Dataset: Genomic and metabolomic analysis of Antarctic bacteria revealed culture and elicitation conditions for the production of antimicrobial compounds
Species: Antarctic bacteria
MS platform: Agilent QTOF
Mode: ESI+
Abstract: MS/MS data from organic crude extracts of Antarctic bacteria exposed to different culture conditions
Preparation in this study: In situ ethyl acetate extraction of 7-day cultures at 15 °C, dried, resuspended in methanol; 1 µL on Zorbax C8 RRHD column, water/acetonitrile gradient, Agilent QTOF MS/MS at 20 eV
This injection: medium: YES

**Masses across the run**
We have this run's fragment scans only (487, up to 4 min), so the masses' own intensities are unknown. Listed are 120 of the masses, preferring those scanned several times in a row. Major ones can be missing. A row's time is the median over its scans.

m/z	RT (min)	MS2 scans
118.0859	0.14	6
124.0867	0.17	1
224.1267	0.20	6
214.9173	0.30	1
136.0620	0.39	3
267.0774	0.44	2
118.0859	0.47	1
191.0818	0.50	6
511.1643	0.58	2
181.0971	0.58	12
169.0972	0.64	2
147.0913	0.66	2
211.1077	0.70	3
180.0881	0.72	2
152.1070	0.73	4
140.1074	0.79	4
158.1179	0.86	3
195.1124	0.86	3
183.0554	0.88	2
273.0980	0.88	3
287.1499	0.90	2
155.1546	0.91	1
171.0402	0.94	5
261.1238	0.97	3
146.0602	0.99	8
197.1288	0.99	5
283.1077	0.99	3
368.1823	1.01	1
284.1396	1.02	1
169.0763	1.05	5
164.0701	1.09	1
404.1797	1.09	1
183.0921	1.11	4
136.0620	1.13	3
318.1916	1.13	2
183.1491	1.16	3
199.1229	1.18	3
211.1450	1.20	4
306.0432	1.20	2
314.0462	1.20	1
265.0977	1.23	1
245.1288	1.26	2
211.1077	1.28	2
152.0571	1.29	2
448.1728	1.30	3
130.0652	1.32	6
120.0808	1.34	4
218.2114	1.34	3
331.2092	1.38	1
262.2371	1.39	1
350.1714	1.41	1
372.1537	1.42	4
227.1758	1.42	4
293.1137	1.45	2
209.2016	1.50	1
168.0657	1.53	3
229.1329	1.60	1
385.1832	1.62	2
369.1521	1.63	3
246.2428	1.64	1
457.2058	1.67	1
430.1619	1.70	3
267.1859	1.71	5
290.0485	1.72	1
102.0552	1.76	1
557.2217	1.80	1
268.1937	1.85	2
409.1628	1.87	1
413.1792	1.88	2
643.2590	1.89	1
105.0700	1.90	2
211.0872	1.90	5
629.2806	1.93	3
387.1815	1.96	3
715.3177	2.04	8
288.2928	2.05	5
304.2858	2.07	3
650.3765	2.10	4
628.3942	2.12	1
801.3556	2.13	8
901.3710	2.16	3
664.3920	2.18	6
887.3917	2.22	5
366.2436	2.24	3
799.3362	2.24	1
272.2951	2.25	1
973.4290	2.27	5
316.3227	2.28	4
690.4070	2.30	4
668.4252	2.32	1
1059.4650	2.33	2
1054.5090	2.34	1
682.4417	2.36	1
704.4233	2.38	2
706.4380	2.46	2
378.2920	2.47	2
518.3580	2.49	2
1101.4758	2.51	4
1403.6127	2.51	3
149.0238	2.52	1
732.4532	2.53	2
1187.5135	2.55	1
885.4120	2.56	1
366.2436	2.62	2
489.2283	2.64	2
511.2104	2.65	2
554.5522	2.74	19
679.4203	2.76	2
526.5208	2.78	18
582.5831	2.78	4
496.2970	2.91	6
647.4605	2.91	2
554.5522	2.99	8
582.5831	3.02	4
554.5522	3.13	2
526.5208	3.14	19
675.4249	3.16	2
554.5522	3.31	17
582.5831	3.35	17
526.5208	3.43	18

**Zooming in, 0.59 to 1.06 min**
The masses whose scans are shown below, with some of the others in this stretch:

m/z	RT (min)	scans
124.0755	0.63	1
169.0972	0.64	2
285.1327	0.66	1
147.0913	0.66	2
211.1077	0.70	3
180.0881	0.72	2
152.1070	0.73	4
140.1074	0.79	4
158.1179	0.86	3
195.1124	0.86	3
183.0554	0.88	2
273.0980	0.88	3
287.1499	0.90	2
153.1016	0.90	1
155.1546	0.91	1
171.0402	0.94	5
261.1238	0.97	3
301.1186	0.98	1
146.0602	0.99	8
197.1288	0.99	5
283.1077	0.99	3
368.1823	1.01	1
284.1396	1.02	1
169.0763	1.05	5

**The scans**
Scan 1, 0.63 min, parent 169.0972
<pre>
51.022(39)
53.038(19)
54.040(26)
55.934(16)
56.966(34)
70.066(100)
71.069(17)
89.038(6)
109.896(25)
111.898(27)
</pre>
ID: C8H13N2O2+; most likely C8H12N2O2 as [M+H]+. No structure assigned. This scan alone may not settle the call. (p = 0.90).
Ranked candidates for C8H14N2O3 [M+H-H2O]+:
  Alanyl-proline, CC(N)C(=O)N1CCCC1C(=O)O 0.17
  something else 0.83
Peak assignments:
  51.022 C4H3+
  53.038 C4H5+
  70.066 C4H8N+ (C4H5NO2 lost)
  89.038 C7H5+

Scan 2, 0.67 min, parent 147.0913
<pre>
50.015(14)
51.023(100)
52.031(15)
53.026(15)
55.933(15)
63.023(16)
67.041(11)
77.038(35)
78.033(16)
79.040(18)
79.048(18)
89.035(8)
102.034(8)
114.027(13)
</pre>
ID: C9H11N2+; most likely C9H10N2 as [M+H]+. No structure assigned. (p = 1.00).
Ranked candidates for C9H10N2 [M+H]+:
  Dimethylbenzimidazole, Cc1cc2nc[nH]c2cc1C 0.44
  Myosmine, c1cncc(C2=NCCC2)c1 0.06
  3,4-Dimethylpyrrolo[1,2-a]pyrazine, Cc1ncc2cccn2c1C 0.05
  something else 0.45
Peak assignments:
  51.023 C4H3+ (C5H8N2 lost)
  63.023 C5H3+ (C4H8N2 lost)
  77.038 C6H5+ (C3H6N2 lost)
  78.033 C5H4N+ (C4H7N lost)
  102.034 C7H4N+ (C2H7N lost)

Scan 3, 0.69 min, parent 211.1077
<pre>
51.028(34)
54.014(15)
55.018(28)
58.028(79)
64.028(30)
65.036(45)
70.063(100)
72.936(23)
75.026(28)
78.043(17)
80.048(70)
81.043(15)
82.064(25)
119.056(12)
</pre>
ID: C10H15N2O3+; most likely C10H14N2O3 as [M+H]+. No structure assigned. (p = 0.72).
Peak assignments:
  55.018 C3H3O+
  58.028 C2H4NO+
  70.063 C4H8N+
  81.043 C4H5N2+
  82.064 C5H8N+

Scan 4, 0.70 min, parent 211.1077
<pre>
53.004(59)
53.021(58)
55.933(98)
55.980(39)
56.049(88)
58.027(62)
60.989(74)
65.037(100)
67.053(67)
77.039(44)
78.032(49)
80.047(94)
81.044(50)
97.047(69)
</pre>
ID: Best ion formula, uncertain: C10H15N2O3+. This scan alone may not settle the call.

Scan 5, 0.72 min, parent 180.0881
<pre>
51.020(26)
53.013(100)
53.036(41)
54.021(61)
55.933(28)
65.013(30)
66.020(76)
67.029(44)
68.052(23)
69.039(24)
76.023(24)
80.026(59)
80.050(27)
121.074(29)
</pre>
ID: C7H10N5O+; most likely C7H9N5O as [M+H]+. No structure assigned. This scan alone may not settle the call. (p = 0.88).
Ranked candidates:
  7-Ethyl-guanine, CC[n+]1c[nH]c2nc(N)[nH]c(=O)c21 as [M+H]+ 0.11
  CN(C)c1nc2nc[nH]c2c(=O)[nH]1 as [M+H]+ 0.09
  N2-Ethyl-guanine, CCNc1nc2nc[nH]c2c(=O)[nH]1 as [M+H]+ 0.03
  2-amino-9-ethyl-1,7-dihydropurin-9-ium-6-one, CC[n+]1c[nH]c2c(=O)[nH]c(N)nc21 as [M+H]+ 0.03
  something else 0.74
Peak assignments:
  53.013 C2HN2+
  65.013 C3HN2+
  67.029 C3H3N2+
  80.050 C5H6N+

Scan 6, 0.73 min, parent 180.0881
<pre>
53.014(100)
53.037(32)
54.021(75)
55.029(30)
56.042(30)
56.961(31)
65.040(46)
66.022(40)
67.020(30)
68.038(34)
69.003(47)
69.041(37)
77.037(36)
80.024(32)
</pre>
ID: Best ion formula, uncertain: C7H10N5O+. (p = 0.67).
Ranked candidates for C7H9N5O [M+H]+:
  2-imino-1,3-dimethyl-7H-purin-6-one, Cn1c(=O)c2[nH]cnc2n(C)c1=N 0.18
  something else 0.82
Peak assignments:
  53.014 C2HN2+
  53.037 C4H5+
  55.029 C2H3N2+
  80.024 C3H2N3+

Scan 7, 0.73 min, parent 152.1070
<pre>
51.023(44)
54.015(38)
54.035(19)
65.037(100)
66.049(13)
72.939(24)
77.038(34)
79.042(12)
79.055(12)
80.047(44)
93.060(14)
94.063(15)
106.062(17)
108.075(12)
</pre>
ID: C9H14NO+; most likely C9H13NO as [M+H]+. No structure assigned. (p = 0.83).
Peak assignments:
  51.023 C4H3+
  54.035 C3H4N+ (C6H10O lost)
  65.037 C5H5+ (C4H9NO lost)
  77.038 C6H5+ (C3H9NO lost)
  79.055 C6H7+ (C3H7NO lost)

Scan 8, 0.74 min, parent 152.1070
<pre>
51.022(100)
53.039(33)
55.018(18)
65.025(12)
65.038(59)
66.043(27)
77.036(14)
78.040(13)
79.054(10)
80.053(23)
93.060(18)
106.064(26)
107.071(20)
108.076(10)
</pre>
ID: C9H14NO+; most likely C9H13NO as [M+H]+. No structure assigned. (p = 0.97).
Peak assignments:
  51.022 C4H3+
  53.039 C4H5+ (C5H9NO lost)
  55.018 C3H3O+ (C6H11N lost)
  65.038 C5H5+ (C4H9NO lost)
  79.054 C6H7+ (C3H7NO lost)
  106.064 C7H8N+ (C2H6O lost)

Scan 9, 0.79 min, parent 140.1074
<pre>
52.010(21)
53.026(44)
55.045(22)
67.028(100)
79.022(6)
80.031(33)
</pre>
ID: Best ion formula, uncertain: C8H14NO+. Another ion of the same compound would help confirm this. Much of the strong signal is not assigned to this ion.

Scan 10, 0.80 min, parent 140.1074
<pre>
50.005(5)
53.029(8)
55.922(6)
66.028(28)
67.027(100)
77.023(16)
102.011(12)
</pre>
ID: Best ion formula, uncertain: C8H14NO+. Another ion of the same compound would help confirm this. Much of the strong signal is not assigned to this ion.

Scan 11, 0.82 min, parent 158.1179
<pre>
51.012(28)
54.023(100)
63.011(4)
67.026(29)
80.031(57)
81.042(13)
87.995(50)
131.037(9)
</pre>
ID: Best ion formula, uncertain: C8H16NO2+. This scan alone may not settle the call. Much of the strong signal is not assigned to this ion.

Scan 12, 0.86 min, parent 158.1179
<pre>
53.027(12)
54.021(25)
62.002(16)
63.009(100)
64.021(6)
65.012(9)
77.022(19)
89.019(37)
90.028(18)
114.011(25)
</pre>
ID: Best ion formula, uncertain: C8H16NO2+.

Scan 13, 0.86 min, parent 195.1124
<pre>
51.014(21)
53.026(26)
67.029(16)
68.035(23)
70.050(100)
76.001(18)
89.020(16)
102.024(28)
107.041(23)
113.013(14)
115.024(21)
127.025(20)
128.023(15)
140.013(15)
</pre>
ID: Best ion formula, uncertain: C10H15N2O2+. This scan alone may not settle the call. Much of the strong signal is not assigned to this ion.

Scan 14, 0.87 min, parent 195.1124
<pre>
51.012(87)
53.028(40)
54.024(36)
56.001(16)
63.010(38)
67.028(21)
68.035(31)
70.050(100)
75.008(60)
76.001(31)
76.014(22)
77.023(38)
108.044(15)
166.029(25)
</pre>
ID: Best ion formula, uncertain: C10H15N2O2+. This scan alone may not settle the call. Much of the strong signal is not assigned to this ion.

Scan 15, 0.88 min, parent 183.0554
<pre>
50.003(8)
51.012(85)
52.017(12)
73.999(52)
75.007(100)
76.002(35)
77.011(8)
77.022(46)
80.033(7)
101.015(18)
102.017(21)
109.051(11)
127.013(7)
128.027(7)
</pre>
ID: No annotation.

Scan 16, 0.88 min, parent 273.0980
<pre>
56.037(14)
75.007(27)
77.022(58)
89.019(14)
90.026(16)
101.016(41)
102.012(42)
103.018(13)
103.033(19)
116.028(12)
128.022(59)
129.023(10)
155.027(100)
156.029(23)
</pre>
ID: Fragments with one fitting formula: 77.022 C2H5O3+, 75.007 C2H3O3+.

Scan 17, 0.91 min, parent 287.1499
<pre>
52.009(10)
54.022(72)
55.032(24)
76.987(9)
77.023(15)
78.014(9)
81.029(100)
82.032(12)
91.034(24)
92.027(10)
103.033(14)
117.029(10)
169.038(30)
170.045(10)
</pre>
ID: Fragments with one fitting formula: 77.023 C2H5O3+.

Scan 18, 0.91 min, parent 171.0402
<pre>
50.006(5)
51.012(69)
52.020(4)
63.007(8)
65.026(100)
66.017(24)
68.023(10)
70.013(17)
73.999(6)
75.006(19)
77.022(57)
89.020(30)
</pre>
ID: Ion formula C9H8NaO2+; adduct and structure open. Another ion of the same compound would help confirm this. Much of the strong signal is not assigned to this ion.

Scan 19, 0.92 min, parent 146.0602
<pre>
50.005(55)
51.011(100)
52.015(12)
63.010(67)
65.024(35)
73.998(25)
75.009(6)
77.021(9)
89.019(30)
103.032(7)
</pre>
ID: Best ion formula, uncertain: C9H8NO+. (p = 0.87)

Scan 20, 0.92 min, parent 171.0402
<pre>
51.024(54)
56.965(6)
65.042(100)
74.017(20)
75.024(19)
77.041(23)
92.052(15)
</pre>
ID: Best ion formula, uncertain: C9H8NaO2+. Another ion of the same compound would help confirm this. Much of the strong signal is not assigned to this ion.

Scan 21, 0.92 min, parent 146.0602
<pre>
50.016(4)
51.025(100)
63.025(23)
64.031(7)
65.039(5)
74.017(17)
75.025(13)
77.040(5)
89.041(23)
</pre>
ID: Ion formula C9H8NO+; adduct and structure open. This scan alone may not settle the call. Much of the strong signal is not assigned to this ion.

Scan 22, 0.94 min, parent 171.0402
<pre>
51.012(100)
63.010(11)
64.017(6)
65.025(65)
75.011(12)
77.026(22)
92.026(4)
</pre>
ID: Ion formula C9H8NaO2+; adduct and structure open. Another ion of the same compound would help confirm this. Much of the strong signal is not assigned to this ion.

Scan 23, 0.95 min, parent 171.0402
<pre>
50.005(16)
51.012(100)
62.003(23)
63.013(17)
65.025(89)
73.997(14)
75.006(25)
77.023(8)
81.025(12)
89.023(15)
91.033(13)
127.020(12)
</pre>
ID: Best ion formula, uncertain: C9H8NaO2+. Another ion of the same compound would help confirm this. Much of the strong signal is not assigned to this ion.

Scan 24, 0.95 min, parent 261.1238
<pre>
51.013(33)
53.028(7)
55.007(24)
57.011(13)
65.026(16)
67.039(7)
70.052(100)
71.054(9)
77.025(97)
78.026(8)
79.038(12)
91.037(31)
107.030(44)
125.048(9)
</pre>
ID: [M+H]+ of C14H16N2O3; a weak lead is cyclo(tyrosyl-prolyl), O=C1NC(Cc2ccc(O)cc2)C(=O)N2CCCC12 or something close to it. (p = 0.66). Class: Carboxylic acids and derivatives. This scan alone may not settle the call.
Peak assignments:
  79.038 C2H7O3+
  91.037 C3H7O3+

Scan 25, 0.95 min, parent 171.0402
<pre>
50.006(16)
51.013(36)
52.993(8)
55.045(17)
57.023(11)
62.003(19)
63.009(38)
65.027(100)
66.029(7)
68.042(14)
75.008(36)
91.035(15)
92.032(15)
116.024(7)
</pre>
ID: Best ion formula, uncertain: C9H8NaO2+. Another ion of the same compound would help confirm this. Much of the strong signal is not assigned to this ion.

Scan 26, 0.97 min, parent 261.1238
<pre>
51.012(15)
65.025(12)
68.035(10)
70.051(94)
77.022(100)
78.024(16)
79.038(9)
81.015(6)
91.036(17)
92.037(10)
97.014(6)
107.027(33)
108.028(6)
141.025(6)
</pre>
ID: C14H17N2O3+; most likely C14H16N2O3 as [M+H]+. No structure assigned. This scan alone may not settle the call. (p = 0.79).
Peak assignments:
  77.022 C2H5O3+
  79.038 C2H7O3+

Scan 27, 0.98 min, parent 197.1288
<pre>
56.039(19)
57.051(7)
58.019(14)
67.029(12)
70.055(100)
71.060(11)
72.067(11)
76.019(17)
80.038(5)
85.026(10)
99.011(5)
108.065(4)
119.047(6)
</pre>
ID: Best ion formula, uncertain: C10H17N2O2+. This scan alone may not settle the call. Much of the strong signal is not assigned to this ion.

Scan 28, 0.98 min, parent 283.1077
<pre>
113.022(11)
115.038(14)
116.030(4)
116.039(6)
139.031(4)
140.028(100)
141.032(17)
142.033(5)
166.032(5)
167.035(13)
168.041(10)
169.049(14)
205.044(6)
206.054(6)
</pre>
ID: Elutes with scan 24, and the two masses fit one molecule, C14H16N2O3, as [M+H]+ there and [M+Na]+ here. Going by this scan only: Ion formula C16H15N2O3+; adduct and structure open. This scan alone may not settle the call. Much of the strong signal is not assigned to this ion.

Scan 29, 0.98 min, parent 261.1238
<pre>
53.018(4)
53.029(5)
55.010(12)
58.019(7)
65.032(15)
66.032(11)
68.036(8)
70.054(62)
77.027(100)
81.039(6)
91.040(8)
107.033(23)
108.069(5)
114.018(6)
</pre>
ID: Best ion formula, uncertain: C14H17N2O3+. This scan alone may not settle the call. Much of the strong signal is not assigned to this ion.

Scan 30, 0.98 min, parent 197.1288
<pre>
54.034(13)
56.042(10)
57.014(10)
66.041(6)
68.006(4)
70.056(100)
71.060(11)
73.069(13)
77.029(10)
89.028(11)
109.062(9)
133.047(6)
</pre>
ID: Best ion formula, uncertain: C10H17N2O2+. This scan alone may not settle the call. Much of the strong signal is not assigned to this ion.

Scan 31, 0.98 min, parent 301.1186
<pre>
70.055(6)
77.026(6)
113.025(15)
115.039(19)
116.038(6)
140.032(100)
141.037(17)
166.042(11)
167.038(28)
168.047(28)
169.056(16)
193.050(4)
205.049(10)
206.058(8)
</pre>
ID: C16H17N2O4+; most likely C16H16N2O4 as [M+H]+. No structure assigned. (p = 0.92). Class: Harmala alkaloids. This scan alone may not settle the call.
Ranked candidates for C16H16N2O4 [M+H]+:
  3,4,5-trihydroxy-1-(9H-pyrido[3,4-b]indol-1-yl)pentan-1-one, O=C(CC(O)C(O)CO)c1nccc2c1[nH]c1ccccc12 0.42
  something else 0.58
Peak assignments:
  115.039 C5H7O3+
  140.032 C6H6NO3+
  193.050 C10H9O4+
  205.049 C11H9O4+ (C5H8N2 lost)
  206.058 C14H8NO+

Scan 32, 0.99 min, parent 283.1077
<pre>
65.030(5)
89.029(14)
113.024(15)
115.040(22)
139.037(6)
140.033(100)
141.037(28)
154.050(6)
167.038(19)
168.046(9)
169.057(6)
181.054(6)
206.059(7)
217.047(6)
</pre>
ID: Comes out with scan 24, and together they fit one molecule, C14H16N2O3, as [M+H]+ there and [M+Na]+ here. Going by this scan only: C16H15N2O3+; most likely C16H14N2O3 as [M+H]+. No structure assigned. (p = 0.90). Class: Harmala alkaloids. This scan alone may not settle the call.
Peak assignments:
  113.024 C5H5O3+
  115.040 C5H7O3+
  139.037 C7H7O3+
  140.033 C6H6NO3+
  154.050 C7H8NO3+
  206.059 C14H8NO+ (C2H7NO2 lost)

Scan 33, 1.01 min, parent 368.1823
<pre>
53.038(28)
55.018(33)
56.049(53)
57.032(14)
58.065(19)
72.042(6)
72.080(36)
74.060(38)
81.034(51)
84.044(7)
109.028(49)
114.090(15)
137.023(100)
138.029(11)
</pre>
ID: C17H26N3O6+; most likely C17H25N3O6 as [M+H]+. No structure assigned. (p = 0.75).
Peak assignments:
  53.038 C4H5+
  55.018 C3H3O+
  56.049 C3H6N+
  58.065 C3H8N+
  72.080 C4H10N+
  74.060 C3H8NO+
  81.034 C5H5O+
  84.044 C4H6NO+
  109.028 C6H5O2+
  114.090 C6H12NO+
  137.023 C7H5O3+

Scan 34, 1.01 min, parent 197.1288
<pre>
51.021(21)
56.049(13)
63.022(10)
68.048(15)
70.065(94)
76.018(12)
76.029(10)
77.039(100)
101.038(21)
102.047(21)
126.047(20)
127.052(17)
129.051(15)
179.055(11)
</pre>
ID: C10H17N2O2+; most likely C10H16N2O2 as [M+H]+. No structure assigned. This scan alone may not settle the call. (p = 0.77).
Peak assignments:
  51.021 C4H3+
  56.049 C3H6N+
  63.022 C5H3+
  68.048 C4H6N+
  70.065 C4H8N+
  77.039 C6H5+
  101.038 C8H5+

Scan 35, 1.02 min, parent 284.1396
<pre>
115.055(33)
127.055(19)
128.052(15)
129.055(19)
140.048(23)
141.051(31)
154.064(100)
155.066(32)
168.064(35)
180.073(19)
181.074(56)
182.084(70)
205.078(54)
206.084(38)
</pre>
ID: C16H18N3O2+; most likely C16H17N3O2 as [M+H]+. No structure assigned. (p = 0.76). Class: Harmala alkaloids.
Peak assignments:
  115.055 C9H7+
  127.055 C10H7+
  140.048 C10H6N+
  154.064 C11H8N+
  181.074 C12H9N2+

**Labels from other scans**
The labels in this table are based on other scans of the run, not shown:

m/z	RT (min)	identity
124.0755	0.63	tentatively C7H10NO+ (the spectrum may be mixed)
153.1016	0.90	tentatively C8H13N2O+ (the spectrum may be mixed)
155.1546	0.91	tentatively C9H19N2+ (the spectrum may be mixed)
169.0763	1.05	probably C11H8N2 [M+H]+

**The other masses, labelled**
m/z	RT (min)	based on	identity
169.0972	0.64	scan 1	probably C8H12N2O2 [M+H]+
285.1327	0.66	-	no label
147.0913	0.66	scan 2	probably C9H10N2 [M+H]+
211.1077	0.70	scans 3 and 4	probably C10H14N2O3 [M+H]+
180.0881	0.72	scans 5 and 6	probably C7H9N5O [M+H]+
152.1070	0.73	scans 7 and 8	probably C9H13NO [M+H]+
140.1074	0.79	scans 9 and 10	tentatively C8H14NO+ (the spectrum may be mixed)
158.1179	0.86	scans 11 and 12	tentatively C8H16NO2+ (the spectrum may be mixed)
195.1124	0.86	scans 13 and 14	tentatively C10H15N2O2+ (the spectrum may be mixed)
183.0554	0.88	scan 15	no label
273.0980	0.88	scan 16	no label
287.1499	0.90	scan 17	no label
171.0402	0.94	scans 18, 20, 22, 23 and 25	probably C9H8NaO2+ (the spectrum may be mixed)
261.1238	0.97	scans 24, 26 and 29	tentatively cyclo(tyrosyl-prolyl) or an isomer, C14H16N2O3 [M+H]+
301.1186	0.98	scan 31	probably C16H16N2O4 [M+H]+
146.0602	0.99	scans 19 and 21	tentatively C9H8NO+
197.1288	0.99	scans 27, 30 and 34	probably C10H16N2O2 [M+H]+
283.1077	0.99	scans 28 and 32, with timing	probably C16H14N2O3 [M+H]+, though it may just be [M+Na]+ of the molecule that gives 261.1238 (tentatively cyclo(tyrosyl-prolyl) or an isomer)
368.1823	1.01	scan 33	probably C17H25N3O6 [M+H]+
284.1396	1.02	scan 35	probably C16H17N3O2 [M+H]+